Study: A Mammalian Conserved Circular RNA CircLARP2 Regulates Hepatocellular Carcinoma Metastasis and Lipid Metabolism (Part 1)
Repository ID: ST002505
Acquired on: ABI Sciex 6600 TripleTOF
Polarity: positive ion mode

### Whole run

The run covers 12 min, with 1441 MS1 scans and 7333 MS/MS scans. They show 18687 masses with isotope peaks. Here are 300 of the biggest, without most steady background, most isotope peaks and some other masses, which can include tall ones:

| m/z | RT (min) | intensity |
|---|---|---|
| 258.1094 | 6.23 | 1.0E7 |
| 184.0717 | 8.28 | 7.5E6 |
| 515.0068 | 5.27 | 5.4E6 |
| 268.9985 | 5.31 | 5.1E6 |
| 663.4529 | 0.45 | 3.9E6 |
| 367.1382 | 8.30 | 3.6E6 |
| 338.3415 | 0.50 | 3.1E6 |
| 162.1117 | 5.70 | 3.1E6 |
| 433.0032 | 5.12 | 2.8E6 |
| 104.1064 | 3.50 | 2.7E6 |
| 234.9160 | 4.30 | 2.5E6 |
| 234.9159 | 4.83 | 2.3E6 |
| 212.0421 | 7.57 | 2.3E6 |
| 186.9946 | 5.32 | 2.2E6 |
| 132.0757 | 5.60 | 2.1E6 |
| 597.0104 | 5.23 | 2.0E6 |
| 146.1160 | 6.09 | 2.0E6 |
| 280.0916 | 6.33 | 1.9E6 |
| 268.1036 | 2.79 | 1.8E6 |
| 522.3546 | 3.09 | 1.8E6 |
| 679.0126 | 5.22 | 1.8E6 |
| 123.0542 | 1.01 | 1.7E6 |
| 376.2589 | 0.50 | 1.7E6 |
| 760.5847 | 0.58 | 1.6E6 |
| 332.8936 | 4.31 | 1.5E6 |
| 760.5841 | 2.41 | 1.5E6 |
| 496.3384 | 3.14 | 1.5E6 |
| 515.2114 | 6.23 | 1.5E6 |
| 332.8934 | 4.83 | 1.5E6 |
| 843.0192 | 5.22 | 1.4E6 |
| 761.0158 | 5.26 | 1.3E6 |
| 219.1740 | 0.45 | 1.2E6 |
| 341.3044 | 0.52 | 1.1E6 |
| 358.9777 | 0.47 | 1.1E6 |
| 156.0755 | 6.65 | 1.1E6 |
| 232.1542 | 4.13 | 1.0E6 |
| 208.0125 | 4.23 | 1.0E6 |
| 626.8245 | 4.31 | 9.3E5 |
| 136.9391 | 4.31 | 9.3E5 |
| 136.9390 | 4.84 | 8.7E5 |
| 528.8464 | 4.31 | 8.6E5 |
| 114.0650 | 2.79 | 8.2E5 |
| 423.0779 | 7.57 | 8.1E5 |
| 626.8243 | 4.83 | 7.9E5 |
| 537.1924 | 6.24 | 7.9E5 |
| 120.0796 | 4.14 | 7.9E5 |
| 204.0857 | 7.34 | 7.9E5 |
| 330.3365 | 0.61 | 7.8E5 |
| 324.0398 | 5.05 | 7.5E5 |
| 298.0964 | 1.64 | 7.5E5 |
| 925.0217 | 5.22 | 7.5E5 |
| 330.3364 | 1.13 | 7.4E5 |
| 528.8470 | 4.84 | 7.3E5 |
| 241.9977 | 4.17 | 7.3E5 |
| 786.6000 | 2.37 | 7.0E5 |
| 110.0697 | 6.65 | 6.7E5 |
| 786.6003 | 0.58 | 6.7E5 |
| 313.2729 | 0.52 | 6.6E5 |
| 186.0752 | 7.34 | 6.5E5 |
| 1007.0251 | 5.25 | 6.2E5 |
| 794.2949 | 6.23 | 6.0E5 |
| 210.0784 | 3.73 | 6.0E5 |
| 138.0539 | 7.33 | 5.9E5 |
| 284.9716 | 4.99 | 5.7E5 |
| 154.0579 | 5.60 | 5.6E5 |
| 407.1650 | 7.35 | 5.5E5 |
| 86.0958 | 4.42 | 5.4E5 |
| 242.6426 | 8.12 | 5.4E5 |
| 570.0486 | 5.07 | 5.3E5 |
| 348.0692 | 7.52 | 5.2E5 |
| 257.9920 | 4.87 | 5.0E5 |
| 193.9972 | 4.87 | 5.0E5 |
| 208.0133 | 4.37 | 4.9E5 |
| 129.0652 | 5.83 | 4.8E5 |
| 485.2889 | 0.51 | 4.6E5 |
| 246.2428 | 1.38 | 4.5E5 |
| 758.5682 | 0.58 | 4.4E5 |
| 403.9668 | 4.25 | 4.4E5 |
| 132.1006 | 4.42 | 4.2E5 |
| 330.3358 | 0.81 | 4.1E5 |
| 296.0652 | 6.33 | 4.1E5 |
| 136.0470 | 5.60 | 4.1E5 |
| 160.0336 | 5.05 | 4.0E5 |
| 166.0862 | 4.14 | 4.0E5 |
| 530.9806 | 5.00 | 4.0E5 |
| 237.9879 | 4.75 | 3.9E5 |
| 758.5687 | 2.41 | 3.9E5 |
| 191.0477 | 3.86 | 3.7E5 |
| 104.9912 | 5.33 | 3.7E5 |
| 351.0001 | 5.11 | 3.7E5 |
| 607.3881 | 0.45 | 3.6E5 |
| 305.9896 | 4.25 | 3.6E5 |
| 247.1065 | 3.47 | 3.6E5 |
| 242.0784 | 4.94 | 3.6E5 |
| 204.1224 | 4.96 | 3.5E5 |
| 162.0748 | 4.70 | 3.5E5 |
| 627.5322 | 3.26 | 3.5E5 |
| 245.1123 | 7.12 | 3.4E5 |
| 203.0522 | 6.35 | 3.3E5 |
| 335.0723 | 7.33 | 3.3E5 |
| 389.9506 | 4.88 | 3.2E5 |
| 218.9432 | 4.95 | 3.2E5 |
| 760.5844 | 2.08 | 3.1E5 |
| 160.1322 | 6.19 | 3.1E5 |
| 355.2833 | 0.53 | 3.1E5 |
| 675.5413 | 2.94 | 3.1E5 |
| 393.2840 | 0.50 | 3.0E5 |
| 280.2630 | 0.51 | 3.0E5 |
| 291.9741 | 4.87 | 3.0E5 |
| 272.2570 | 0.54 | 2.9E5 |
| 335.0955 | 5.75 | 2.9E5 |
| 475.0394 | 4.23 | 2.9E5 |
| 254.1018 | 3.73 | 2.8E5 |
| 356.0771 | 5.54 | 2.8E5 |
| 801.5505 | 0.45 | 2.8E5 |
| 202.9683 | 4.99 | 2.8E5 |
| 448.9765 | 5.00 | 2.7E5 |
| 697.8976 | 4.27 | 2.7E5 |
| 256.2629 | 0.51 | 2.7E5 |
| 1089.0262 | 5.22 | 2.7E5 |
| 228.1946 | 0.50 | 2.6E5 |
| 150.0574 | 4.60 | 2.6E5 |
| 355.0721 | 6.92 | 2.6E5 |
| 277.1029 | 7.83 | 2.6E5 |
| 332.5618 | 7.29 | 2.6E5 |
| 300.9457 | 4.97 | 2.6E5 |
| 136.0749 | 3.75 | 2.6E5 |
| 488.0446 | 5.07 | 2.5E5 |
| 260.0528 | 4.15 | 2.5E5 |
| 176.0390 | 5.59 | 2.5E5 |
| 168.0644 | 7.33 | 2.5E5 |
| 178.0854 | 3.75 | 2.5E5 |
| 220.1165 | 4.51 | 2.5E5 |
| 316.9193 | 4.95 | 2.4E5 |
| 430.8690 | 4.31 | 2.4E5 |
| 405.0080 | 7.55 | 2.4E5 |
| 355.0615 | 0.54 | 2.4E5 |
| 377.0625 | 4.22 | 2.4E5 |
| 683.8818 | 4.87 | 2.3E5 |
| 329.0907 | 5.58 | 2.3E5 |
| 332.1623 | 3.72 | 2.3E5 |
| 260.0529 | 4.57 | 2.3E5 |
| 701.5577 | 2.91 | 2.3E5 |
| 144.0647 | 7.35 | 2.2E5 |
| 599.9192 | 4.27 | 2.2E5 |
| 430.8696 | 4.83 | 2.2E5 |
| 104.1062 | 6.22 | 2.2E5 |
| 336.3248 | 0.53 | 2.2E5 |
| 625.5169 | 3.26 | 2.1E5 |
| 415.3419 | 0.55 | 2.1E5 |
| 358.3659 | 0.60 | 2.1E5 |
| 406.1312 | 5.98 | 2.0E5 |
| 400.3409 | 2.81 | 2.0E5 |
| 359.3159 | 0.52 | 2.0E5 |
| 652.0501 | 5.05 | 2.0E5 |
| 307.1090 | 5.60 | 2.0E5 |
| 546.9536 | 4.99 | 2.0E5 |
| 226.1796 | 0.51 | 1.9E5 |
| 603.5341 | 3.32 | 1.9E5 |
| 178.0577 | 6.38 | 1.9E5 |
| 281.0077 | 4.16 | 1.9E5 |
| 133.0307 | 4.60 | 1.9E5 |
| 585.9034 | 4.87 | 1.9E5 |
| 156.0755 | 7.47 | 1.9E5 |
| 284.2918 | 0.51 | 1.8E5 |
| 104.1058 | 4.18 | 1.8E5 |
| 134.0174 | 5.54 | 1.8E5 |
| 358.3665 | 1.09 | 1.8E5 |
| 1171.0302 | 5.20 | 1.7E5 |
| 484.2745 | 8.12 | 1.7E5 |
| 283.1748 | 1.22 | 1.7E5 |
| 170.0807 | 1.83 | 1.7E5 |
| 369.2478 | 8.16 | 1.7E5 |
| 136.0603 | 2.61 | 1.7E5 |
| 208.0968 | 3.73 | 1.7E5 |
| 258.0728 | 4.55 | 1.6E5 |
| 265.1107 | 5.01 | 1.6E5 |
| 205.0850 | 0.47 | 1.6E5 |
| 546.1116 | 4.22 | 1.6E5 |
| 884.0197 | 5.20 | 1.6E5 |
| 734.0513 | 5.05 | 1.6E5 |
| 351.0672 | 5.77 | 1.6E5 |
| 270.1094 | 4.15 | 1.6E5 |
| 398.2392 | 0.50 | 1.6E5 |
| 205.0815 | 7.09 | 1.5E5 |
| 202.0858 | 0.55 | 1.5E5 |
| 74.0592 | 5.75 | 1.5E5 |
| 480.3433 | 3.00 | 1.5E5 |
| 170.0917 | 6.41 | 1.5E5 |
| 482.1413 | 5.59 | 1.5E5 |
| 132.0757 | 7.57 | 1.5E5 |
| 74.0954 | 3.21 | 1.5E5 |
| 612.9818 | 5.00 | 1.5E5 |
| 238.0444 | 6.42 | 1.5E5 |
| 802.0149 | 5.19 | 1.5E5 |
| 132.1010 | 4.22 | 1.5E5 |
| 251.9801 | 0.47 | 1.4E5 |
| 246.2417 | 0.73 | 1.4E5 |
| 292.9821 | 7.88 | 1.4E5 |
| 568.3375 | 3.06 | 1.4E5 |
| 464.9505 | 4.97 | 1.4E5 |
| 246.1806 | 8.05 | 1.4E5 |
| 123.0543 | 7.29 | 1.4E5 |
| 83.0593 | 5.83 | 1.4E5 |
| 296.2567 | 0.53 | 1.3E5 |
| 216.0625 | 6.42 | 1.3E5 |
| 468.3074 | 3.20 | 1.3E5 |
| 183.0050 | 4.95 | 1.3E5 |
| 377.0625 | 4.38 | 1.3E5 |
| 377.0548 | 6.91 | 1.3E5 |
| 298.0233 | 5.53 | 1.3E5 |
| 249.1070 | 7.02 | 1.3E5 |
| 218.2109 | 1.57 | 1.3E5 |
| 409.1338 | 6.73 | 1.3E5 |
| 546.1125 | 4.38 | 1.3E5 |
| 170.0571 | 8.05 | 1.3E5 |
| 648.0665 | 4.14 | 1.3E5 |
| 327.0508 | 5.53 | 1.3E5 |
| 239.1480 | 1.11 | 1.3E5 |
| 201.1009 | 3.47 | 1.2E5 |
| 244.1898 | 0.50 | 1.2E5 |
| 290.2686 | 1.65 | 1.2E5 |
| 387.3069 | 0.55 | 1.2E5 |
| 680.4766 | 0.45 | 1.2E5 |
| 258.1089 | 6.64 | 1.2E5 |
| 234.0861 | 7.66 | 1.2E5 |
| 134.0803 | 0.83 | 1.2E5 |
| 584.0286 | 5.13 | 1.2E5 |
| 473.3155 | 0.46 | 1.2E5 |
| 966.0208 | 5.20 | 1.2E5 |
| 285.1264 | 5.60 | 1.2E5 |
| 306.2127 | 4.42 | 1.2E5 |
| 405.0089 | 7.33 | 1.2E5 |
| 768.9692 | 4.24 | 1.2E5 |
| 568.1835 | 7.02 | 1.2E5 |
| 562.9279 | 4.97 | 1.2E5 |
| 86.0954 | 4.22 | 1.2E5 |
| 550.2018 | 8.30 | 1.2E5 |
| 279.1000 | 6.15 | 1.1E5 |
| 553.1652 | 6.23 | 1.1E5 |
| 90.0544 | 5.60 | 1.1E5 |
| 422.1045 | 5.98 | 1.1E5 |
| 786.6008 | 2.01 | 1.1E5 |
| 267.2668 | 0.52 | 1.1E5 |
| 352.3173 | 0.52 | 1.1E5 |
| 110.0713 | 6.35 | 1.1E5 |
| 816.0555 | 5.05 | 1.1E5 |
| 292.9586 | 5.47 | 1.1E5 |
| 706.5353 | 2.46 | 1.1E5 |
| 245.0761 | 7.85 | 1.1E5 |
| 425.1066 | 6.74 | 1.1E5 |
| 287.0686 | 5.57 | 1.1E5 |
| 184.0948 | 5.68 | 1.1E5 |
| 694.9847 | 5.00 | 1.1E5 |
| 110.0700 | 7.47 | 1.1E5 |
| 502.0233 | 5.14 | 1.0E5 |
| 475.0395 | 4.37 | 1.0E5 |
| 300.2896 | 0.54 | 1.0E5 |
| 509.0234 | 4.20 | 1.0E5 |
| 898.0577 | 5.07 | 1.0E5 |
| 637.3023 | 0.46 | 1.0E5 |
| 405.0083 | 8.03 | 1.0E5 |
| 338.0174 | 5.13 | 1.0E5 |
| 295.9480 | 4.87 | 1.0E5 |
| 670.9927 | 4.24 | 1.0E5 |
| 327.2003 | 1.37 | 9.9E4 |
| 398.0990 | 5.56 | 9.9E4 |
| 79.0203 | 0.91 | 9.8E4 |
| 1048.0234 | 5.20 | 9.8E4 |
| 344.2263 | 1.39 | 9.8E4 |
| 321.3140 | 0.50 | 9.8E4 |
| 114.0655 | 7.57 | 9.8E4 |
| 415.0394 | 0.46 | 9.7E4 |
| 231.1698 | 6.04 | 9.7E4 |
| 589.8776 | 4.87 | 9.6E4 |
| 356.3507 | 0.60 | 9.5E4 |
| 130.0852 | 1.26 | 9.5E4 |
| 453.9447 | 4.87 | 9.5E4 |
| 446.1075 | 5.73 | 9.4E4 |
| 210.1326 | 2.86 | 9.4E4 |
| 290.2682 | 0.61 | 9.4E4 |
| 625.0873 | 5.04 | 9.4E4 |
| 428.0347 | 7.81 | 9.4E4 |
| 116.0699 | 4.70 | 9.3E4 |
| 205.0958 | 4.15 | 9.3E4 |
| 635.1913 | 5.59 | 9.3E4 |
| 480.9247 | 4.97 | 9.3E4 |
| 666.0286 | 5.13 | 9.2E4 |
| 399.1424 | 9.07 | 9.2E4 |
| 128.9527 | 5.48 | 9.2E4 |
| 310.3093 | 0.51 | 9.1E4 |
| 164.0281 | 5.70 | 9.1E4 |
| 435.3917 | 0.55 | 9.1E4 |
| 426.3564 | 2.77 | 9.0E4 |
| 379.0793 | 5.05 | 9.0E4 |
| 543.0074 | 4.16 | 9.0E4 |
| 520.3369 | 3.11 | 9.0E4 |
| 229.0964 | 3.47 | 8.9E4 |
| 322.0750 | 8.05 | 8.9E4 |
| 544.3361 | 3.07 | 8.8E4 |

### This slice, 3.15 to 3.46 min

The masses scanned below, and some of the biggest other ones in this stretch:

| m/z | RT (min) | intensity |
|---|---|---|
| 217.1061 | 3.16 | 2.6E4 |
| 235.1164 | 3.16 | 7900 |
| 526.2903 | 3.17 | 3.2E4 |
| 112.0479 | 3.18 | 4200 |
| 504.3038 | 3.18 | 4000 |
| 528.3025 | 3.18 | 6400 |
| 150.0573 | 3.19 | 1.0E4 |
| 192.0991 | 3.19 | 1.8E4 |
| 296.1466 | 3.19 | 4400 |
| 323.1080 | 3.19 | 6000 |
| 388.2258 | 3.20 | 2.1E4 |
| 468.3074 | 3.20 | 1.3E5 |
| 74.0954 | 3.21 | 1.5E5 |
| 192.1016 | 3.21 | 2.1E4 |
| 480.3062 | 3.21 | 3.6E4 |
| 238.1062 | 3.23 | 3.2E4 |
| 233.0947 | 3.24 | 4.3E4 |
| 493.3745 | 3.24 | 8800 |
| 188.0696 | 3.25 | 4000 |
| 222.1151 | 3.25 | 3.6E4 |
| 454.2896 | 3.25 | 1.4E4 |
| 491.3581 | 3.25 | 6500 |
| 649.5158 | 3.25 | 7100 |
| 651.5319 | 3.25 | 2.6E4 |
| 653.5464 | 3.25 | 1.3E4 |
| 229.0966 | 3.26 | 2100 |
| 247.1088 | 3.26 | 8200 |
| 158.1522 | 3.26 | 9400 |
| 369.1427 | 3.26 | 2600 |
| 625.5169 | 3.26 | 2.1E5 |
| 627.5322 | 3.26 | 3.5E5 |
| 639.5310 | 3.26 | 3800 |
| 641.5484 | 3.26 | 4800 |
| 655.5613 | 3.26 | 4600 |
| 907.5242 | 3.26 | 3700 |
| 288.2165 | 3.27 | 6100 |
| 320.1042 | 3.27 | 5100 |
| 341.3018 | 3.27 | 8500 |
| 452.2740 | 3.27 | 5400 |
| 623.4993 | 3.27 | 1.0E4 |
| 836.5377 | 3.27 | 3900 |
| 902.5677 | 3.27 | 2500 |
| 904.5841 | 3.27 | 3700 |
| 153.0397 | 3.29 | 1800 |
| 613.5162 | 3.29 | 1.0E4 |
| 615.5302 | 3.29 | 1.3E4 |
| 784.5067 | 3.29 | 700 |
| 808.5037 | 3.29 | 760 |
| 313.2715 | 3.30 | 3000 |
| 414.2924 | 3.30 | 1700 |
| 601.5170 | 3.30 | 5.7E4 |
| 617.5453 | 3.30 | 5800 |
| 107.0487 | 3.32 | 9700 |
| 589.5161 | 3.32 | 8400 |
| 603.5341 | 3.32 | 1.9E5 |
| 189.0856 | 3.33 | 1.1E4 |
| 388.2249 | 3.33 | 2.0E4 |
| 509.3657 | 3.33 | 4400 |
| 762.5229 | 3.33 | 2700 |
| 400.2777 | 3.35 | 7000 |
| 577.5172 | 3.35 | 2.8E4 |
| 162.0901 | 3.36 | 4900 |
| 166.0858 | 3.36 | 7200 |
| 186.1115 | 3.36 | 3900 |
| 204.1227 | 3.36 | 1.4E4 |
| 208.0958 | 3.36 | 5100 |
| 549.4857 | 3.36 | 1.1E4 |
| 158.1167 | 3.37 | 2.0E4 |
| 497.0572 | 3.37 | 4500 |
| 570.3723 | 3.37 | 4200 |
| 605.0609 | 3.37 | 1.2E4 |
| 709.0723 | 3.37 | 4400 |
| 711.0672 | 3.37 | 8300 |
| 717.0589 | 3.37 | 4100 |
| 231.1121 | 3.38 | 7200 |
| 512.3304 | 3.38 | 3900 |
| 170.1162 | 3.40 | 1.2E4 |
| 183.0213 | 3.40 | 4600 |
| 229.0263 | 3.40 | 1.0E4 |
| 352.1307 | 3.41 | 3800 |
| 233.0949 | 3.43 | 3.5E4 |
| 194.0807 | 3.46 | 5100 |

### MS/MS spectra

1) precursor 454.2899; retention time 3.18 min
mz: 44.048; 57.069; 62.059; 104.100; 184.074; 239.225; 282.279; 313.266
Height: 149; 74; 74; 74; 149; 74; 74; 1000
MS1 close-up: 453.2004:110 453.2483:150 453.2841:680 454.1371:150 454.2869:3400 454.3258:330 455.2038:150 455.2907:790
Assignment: Composition C21H45NO7P+; not identified further. Class: Glycerophospholipids. This scan alone may not settle the call.
Fragment ions:
  44.048 C2H6N+
  57.069 C4H9+
  62.059 C2H8NO+
  282.279 C18H36NO+ loss of C3H9O6P

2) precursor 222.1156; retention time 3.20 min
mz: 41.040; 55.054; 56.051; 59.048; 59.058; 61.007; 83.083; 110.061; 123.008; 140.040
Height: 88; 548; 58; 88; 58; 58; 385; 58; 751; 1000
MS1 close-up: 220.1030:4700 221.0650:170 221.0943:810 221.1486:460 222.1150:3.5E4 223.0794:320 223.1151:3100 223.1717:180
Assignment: Best ion formula, uncertain: C9H20NO3S+. This scan alone may not settle the call. Much of the strong signal is not assigned to this ion.

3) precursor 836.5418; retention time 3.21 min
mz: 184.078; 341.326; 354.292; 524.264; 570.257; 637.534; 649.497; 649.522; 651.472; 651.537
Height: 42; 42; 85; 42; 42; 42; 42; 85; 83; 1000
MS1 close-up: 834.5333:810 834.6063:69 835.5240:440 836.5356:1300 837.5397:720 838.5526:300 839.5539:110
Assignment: Lipid: PS 40:6 (C46H78NO10P, [M+H]+).
Fragment ions:
  524.264 C23H43NO10P+

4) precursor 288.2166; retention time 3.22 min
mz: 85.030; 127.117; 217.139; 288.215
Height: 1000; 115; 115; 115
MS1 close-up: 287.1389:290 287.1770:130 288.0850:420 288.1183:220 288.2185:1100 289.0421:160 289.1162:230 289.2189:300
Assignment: Best ion formula, uncertain: C15H30NO4+. Much of the strong signal is not assigned to this ion. The spectrum may be mixed.

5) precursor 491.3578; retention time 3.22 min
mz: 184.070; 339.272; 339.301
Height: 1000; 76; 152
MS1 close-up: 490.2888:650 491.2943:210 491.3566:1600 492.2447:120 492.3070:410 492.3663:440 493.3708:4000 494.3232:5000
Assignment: Best ion formula, uncertain: C25H52N2O5P+. Another ion of the same compound would help confirm this. Much of the strong signal is not assigned to this ion.

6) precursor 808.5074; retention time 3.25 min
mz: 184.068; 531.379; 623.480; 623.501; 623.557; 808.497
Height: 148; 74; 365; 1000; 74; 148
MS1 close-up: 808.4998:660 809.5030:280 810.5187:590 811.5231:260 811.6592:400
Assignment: Fragments are those of a phosphatidylserine. Mass fits PS 38:6, C44H74NO10P, as [M+H]+. Sum composition; the individual chains are not resolved.
Fragment ions:
  531.379 C29H56O6P+
  623.480 C37H68O5P+ loss of C7H7NO5

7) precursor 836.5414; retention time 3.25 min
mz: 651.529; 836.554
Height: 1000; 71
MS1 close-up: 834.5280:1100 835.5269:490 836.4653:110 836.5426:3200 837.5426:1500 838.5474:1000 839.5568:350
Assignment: Level 3: PS 40:6 | C46H78NO10P | [M+H]+.

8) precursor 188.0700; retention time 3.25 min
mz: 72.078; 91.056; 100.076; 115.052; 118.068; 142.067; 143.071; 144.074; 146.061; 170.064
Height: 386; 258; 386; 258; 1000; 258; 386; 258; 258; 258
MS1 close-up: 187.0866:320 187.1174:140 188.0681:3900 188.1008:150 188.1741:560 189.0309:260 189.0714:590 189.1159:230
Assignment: Composition C11H10NO2+; not identified further. This scan alone may not settle the call. Much of the strong signal is not assigned to this ion.

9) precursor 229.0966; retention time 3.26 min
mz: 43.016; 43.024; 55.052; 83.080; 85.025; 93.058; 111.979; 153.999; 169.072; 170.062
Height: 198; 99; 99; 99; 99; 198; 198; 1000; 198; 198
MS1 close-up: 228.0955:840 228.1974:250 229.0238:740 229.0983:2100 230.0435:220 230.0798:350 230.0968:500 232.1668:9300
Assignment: Composition C13H13N2O2+; not identified further. This scan alone may not settle the call. Much of the strong signal is not assigned to this ion.

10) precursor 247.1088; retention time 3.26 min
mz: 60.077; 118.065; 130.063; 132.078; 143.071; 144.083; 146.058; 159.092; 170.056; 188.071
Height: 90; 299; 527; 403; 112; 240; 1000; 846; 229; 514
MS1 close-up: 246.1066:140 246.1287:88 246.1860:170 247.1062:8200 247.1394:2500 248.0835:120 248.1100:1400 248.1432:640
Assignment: Level 2: N-Acetyltryptophan | C13H14N2O3 | [M+H]+ | CC(O)=NC(Cc1c[nH]c2ccccc12)C(=O)O. Compound class: Carboxylic acids and derivatives.
Fragment ions:
  118.065 C8H8N+ (*c1c[nH]c2ccccc12)
  143.071 C7H11O3+ loss of C6H4N2
  159.092 C10H11N2+ tryptophan immonium
  188.071 C11H10NO2+ (*C(Cc1c[nH]c2ccccc12)C(=O)O)

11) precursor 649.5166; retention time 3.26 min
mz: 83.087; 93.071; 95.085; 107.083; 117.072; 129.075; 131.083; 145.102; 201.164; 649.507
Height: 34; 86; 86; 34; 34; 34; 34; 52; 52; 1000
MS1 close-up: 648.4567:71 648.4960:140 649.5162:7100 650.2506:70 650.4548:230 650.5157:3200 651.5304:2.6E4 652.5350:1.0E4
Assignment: Low-mass fragments fit 145.102 C11H13+, 93.071 C7H9+.

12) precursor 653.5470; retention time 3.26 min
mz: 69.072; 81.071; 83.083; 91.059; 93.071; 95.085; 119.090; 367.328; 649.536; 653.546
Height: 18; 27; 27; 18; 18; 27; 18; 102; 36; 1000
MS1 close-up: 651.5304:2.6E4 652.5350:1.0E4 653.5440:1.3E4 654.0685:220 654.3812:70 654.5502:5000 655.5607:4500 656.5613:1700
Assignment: Low-mass fragments fit 93.071 C7H9+, 81.071 C6H9+.

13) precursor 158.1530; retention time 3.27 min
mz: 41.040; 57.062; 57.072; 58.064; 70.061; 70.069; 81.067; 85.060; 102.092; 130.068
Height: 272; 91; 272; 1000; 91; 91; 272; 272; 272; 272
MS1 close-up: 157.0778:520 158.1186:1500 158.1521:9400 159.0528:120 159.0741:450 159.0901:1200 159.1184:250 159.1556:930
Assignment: [M+H]+ of C9H19NO; best candidate, uncertain: 2,2,6,6-Tetramethyl-4-piperidinol, CC1(C)CC(O)CC(C)(C)N1. Class: Piperidines. This scan alone may not settle the call.
Fragment ions:
  41.040 C3H5+ loss of C6H15NO
  58.064 C3H8N+ loss of C6H12O
  102.092 C5H12NO+ loss of C4H8
Possible structures for C9H19NO [M+H]+ (probability):
  2,2,6,6-Tetramethyl-4-piperidinol, CC1(C)CC(O)CC(C)(C)N1 (57%)
  2,2,5,6-tetramethylpiperidin-4-ol, CC1NC(C)(C)CC(O)C1C (3%)
  other (40%)

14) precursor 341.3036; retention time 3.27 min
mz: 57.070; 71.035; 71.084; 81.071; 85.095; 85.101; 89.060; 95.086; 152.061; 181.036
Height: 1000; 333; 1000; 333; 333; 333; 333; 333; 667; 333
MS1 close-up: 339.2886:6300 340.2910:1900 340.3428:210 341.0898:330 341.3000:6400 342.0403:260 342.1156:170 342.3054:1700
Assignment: Composition C21H41O3+; not identified further. Possibly formed in the source.
Fragment ions:
  57.070 C4H9+
  71.084 C5H11+
  81.071 C6H9+
  85.101 C6H13+
  95.086 C7H11+

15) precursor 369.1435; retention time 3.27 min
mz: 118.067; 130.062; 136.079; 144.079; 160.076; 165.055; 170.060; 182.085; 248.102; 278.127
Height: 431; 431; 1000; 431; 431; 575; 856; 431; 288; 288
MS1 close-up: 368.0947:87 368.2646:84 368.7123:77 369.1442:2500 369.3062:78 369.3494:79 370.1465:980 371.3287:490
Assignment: Ion C20H21N2O5+, likely [M+H]+ of C20H20N2O5; structure open. Class: Carboxylic acids and derivatives.
Fragment ions:
  144.079 C10H10N+
  160.076 C10H10NO+
  165.055 C9H9O3+
  170.060 C11H8NO+ loss of C9H13NO4
Possible structures for C20H20N2O5 [M+H]+ (probability):
  O=C(O)C(Cc1ccc(O)cc1)NC(Cc1c[nH]c2ccccc12)C(=O)O (26%)
  O=C(NC(Cc1ccc(O)cc1)C(=O)O)C(O)Cc1c[nH]c2ccccc12 (in silico) (4%)
  other (70%)

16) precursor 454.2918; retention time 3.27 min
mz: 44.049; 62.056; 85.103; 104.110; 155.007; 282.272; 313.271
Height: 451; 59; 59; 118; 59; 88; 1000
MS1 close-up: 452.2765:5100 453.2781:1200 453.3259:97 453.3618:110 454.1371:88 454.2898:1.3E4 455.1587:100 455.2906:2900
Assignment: [M+H]+ of LPE 16:0, C21H44NO7P (rule-based lipid annotation).
Fragment ions:
  44.049 C2H6N+
  313.271 C19H37O3+ loss of C2H8NO4P

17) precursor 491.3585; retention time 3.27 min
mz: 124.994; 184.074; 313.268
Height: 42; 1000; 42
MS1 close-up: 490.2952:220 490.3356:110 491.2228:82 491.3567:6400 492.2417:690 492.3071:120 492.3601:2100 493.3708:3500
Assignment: Best ion formula, uncertain: C25H52N2O5P+. Another ion of the same compound would help confirm this.

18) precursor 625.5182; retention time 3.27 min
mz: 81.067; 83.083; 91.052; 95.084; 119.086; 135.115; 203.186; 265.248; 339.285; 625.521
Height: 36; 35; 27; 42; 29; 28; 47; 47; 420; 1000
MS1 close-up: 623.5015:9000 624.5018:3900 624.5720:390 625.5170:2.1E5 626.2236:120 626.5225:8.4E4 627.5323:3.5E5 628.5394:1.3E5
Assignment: Best ion formula, uncertain: C41H69O4+.

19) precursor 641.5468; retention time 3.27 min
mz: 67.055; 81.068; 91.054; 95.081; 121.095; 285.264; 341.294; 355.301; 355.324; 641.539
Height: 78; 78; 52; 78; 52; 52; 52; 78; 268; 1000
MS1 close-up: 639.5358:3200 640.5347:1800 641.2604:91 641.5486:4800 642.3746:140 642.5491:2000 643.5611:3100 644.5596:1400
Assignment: Low-mass fragments fit 67.055 C5H7+.

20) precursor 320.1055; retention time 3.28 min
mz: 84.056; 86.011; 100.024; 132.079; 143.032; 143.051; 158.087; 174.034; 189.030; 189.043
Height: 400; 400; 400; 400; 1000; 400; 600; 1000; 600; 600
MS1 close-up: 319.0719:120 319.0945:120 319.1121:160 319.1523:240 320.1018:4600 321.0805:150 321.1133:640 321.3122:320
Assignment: Ion C15H18N3O3S+, likely [M+H]+ of C15H17N3O3S; structure open. This scan alone may not settle the call.
Fragment ions:
  84.056 C3H6N3+
  132.079 C9H10N+ loss of C6H8N2O3S
  189.030 C9H5N2O3+ loss of C6H13NS
Possible structures for C15H17N3O3S [M+H]+ (probability):
  O=C(O)CNC(=O)C1CSC(Cc2c[nH]c3ccccc23)N1 (in silico) (18%)
  other (82%)

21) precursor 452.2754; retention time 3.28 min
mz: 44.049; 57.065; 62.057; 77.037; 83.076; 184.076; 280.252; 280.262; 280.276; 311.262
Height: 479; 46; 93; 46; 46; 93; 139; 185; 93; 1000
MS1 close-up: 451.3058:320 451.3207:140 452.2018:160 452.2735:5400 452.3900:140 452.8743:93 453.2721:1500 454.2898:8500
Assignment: Composition C21H43NO7P+; not identified further. Much of the strong signal is not assigned to this ion.

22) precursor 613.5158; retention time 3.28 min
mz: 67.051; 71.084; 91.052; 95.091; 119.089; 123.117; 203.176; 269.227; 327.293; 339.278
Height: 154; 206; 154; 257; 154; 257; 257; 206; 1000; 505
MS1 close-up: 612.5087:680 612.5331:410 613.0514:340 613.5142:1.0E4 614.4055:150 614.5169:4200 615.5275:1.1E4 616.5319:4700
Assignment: Low-mass fragments fit 123.117 C9H15+, 71.084 C5H11+.

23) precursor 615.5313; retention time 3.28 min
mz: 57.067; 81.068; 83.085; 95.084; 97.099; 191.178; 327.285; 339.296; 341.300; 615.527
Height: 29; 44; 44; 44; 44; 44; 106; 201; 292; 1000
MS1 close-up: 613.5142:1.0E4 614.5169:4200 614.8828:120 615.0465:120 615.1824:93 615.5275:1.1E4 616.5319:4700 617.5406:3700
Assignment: Low-mass fragments fit 83.085 C6H11+.

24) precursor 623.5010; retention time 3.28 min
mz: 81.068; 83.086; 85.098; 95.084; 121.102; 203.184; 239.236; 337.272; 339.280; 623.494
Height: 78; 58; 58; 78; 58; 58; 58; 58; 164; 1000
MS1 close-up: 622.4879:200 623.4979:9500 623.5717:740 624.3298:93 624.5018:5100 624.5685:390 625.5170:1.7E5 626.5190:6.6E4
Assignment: Low-mass fragments fit 121.102 C9H13+, 83.086 C6H11+.

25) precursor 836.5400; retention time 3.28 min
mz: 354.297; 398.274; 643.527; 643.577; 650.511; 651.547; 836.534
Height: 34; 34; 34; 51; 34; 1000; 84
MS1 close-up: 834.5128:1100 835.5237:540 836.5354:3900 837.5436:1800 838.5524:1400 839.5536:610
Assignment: Best ion formula, uncertain: C46H79NO10P+. Class: Glycerophospholipids.
Fragment ions:
  651.547 C40H76O4P+ loss of C6H3NO6
  836.534 C46H79NO10P+ precursor

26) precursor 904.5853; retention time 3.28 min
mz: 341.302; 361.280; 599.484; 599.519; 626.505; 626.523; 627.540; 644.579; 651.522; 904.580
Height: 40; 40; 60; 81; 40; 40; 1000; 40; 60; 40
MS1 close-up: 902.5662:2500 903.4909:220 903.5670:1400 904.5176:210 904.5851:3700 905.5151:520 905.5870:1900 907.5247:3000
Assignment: Level 3: PI 38:4 | C47H83O13P | [M+NH4]+.
Fragment ions:
  341.302 C21H41O3+
  626.523 C37H73NO4P+
  627.540 C41H71O4+
  651.522 C39H71O7+
  904.580 C47H87NO13P+ precursor

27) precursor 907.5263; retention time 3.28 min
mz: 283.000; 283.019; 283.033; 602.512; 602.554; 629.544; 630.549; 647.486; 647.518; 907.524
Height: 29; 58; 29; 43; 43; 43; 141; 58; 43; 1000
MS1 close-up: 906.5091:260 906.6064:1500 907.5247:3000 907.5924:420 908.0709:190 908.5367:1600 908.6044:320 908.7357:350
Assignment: A weak lead: PI 38:5, C47H81O13P, [M+Na]+. Another ion of the same compound would help confirm this.

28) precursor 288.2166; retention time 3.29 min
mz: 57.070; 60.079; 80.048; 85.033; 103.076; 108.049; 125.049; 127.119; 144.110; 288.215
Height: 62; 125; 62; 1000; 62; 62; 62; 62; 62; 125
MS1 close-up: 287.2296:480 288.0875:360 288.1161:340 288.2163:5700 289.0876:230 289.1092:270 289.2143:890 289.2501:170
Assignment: Composition C15H30NO4+; not identified further. This scan alone may not settle the call. Much of the strong signal is not assigned to this ion.

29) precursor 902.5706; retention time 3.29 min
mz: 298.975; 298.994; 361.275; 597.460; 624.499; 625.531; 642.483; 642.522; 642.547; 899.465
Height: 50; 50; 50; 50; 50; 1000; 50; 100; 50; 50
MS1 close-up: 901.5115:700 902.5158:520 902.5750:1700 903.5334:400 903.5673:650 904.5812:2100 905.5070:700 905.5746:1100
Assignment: Comes out with scan 27, and the two masses fit one molecule, C47H81O13P, as [M+Na]+ there and [M+NH4]+ here. A weak lead: PI 38:5, C47H81O13P, [M+NH4]+. This scan alone may not settle the call.
Fragment ions:
  298.994 C11H8O8P+
  361.275 C23H37O3+
  642.547 C41H72NO4+

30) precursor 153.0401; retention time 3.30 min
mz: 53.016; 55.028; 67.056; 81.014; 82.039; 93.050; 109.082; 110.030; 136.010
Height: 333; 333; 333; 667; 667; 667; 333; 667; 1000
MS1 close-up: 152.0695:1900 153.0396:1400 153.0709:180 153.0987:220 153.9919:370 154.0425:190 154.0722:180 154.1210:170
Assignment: Ion C5H5N4O2+, likely [M+H]+ of C5H4N4O2; structure open. Much of the strong signal is not assigned to this ion.

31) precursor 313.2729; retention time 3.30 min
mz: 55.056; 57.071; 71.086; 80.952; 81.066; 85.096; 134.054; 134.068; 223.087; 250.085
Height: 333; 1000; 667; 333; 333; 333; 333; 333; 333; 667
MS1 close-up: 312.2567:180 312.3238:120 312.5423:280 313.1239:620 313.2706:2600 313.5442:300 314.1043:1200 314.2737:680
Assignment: Best ion formula, uncertain: C19H37O3+. Much of the strong signal is not assigned to this ion.

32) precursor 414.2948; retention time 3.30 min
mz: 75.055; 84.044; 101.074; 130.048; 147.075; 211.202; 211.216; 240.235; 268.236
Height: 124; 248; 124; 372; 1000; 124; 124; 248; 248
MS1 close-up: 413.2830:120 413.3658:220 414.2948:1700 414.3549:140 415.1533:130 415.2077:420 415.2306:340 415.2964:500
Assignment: Ion C21H40N3O5+, likely [M+H]+ of C21H39N3O5; structure open. Class: Carboxylic acids and derivatives.
Fragment ions:
  75.055 C2H7N2O+
  84.044 C4H6NO+
  147.075 C5H11N2O3+
  211.216 C13H27N2+
  268.236 C15H30N3O+ loss of C6H10O4
Possible structures for C21H39N3O5 [M+H]+ (probability):
  CCCCCCCCCCCCCC(=O)NC(CCC(N)=O)C(=O)NCC(=O)O (in silico) (9%)
  CCCCCCCCCCCCCC(=O)NCC(=O)NC(CCC(N)=O)C(=O)O (in silico) (8%)
  other (83%)

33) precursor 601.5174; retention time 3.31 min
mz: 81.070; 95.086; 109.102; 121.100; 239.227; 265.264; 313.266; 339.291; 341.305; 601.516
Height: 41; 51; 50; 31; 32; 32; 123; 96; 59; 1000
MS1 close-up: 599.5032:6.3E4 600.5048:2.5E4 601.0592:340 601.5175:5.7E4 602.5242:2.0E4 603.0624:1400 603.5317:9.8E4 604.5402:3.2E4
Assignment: Best ion formula, uncertain: C39H69O4+. The call may need more than this one scan.
Fragment ions:
  81.070 C6H9+
  95.086 C7H11+
  109.102 C8H13+
  121.100 C9H13+
  339.291 C21H39O3+
  341.305 C21H41O3+
  601.516 C39H69O4+ precursor

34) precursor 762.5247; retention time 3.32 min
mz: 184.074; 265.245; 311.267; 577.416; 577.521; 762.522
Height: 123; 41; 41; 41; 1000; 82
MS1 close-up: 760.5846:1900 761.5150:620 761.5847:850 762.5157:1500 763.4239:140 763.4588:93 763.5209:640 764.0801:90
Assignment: Lipid: PS 34:1 (C40H76NO10P, [M+H]+).
Fragment ions:
  577.521 C37H69O4+ loss of C3H8NO6P
  762.522 C40H77NO10P+ precursor

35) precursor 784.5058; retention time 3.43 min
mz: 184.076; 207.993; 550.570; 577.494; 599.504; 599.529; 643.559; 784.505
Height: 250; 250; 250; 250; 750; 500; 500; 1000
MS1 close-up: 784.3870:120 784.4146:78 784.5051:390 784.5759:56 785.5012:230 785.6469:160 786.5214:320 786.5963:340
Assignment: Comes out with scan 34, and the two masses fit one molecule, C40H76NO10P, as [M+H]+ there and [M+Na]+ here. Going by this scan only: Best ion formula, uncertain: C42H75NO10P+.
Fragment ions:
  184.076 C12H10NO+
  599.504 C39H67O4+ loss of C3H8NO6P
  784.505 C42H75NO10P+ precursor

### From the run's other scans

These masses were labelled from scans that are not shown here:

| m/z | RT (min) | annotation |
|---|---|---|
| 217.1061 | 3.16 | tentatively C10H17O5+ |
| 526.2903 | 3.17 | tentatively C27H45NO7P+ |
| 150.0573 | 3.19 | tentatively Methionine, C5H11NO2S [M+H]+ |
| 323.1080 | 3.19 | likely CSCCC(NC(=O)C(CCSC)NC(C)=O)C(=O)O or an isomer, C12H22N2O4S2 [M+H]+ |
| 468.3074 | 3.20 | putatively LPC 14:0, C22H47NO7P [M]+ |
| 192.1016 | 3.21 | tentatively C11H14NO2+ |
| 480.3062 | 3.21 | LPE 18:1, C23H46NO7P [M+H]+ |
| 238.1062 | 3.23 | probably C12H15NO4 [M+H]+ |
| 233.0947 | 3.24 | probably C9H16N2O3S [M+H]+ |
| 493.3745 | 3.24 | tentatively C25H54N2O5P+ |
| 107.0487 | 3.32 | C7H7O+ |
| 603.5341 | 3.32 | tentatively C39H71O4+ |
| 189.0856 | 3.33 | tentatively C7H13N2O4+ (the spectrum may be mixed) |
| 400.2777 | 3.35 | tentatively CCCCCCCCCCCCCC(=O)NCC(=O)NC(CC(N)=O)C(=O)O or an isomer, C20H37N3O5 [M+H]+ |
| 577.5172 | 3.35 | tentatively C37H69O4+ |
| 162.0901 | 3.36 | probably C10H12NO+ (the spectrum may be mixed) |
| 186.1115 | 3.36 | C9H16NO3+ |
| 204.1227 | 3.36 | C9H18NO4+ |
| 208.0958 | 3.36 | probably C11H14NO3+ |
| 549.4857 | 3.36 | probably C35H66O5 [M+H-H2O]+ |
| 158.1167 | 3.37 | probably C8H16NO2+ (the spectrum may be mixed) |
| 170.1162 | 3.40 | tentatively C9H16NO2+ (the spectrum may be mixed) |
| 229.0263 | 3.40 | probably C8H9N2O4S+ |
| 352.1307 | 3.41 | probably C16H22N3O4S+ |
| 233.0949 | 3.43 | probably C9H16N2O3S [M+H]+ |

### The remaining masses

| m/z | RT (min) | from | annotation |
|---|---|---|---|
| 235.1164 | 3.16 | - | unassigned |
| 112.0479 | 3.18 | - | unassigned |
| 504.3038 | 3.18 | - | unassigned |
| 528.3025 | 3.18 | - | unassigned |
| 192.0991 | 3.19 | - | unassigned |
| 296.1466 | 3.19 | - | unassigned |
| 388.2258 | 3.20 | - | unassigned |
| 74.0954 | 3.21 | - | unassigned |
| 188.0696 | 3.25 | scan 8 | probably C11H10NO2+ (the spectrum may be mixed) |
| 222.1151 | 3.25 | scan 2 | tentatively C9H20NO3S+ (the spectrum may be mixed) |
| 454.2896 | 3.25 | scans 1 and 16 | LPE 16:0, C21H44NO7P [M+H]+ |
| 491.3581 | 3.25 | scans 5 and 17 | tentatively C25H52N2O5P+ (the spectrum may be mixed) |
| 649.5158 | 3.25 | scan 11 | unassigned |
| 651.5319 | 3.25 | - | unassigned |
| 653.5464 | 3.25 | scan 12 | unassigned |
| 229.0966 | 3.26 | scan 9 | probably C13H13N2O2+ (the spectrum may be mixed) |
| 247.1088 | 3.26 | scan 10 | putatively N-Acetyltryptophan, C13H14N2O3 [M+H]+ |
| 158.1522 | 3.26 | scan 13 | tentatively 2,2,6,6-Tetramethyl-4-piperidinol, C9H19NO [M+H]+, usually a lab contaminant |
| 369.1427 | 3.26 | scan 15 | probably C20H20N2O5 [M+H]+ |
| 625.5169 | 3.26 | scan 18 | tentatively C41H69O4+ |
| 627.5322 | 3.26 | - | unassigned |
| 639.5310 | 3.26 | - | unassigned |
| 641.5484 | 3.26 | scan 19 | unassigned |
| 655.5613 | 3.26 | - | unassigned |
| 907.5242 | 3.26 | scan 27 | tentatively PI 38:5, C47H81O13P [M+Na]+ |
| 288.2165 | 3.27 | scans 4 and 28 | tentatively C15H30NO4+ (the spectrum may be mixed) |
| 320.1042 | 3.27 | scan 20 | probably C15H17N3O3S [M+H]+ |
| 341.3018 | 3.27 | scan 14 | C21H41O3+ |
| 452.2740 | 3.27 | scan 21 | probably C21H43NO7P+ (the spectrum may be mixed) |
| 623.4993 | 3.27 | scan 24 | unassigned |
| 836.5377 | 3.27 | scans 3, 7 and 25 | PS 40:6, C46H78NO10P [M+H]+ |
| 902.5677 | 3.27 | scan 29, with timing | probably [M+NH4]+ of the molecule that gives 907.5242 (tentatively PI 38:5) |
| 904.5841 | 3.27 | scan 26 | PI 38:4, C47H83O13P [M+NH4]+ |
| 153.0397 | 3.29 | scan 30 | probably C5H4N4O2 [M+H]+ (the spectrum may be mixed) |
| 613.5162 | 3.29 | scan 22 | unassigned |
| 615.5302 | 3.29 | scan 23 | unassigned |
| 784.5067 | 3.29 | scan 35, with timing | tentatively C42H75NO10P+, though it may just be [M+Na]+ of the molecule that gives 762.5229 (PS 34:1) |
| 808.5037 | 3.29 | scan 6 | PS 38:6, C44H74NO10P [M+H]+ |
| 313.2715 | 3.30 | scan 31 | tentatively C19H37O3+ (the spectrum may be mixed) |
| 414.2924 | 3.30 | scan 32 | probably C21H39N3O5 [M+H]+ |
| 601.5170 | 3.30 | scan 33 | tentatively C39H69O4+ |
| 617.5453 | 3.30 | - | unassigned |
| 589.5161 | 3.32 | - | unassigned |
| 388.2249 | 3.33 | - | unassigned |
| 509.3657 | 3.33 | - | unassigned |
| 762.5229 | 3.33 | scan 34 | PS 34:1, C40H76NO10P [M+H]+ |
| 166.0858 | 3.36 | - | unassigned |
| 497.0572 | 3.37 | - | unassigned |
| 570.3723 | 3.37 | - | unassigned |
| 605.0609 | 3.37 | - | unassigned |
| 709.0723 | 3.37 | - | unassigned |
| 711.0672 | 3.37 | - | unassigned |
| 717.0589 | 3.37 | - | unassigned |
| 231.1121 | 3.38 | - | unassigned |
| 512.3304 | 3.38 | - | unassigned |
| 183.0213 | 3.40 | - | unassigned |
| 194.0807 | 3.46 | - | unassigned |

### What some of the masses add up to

- At 3.26 min, 2 masses probably come from one molecule, tentatively PI 38:5 (C47H81O13P): 907.5242 [M+Na]+ and 902.5677 [M+NH4]+.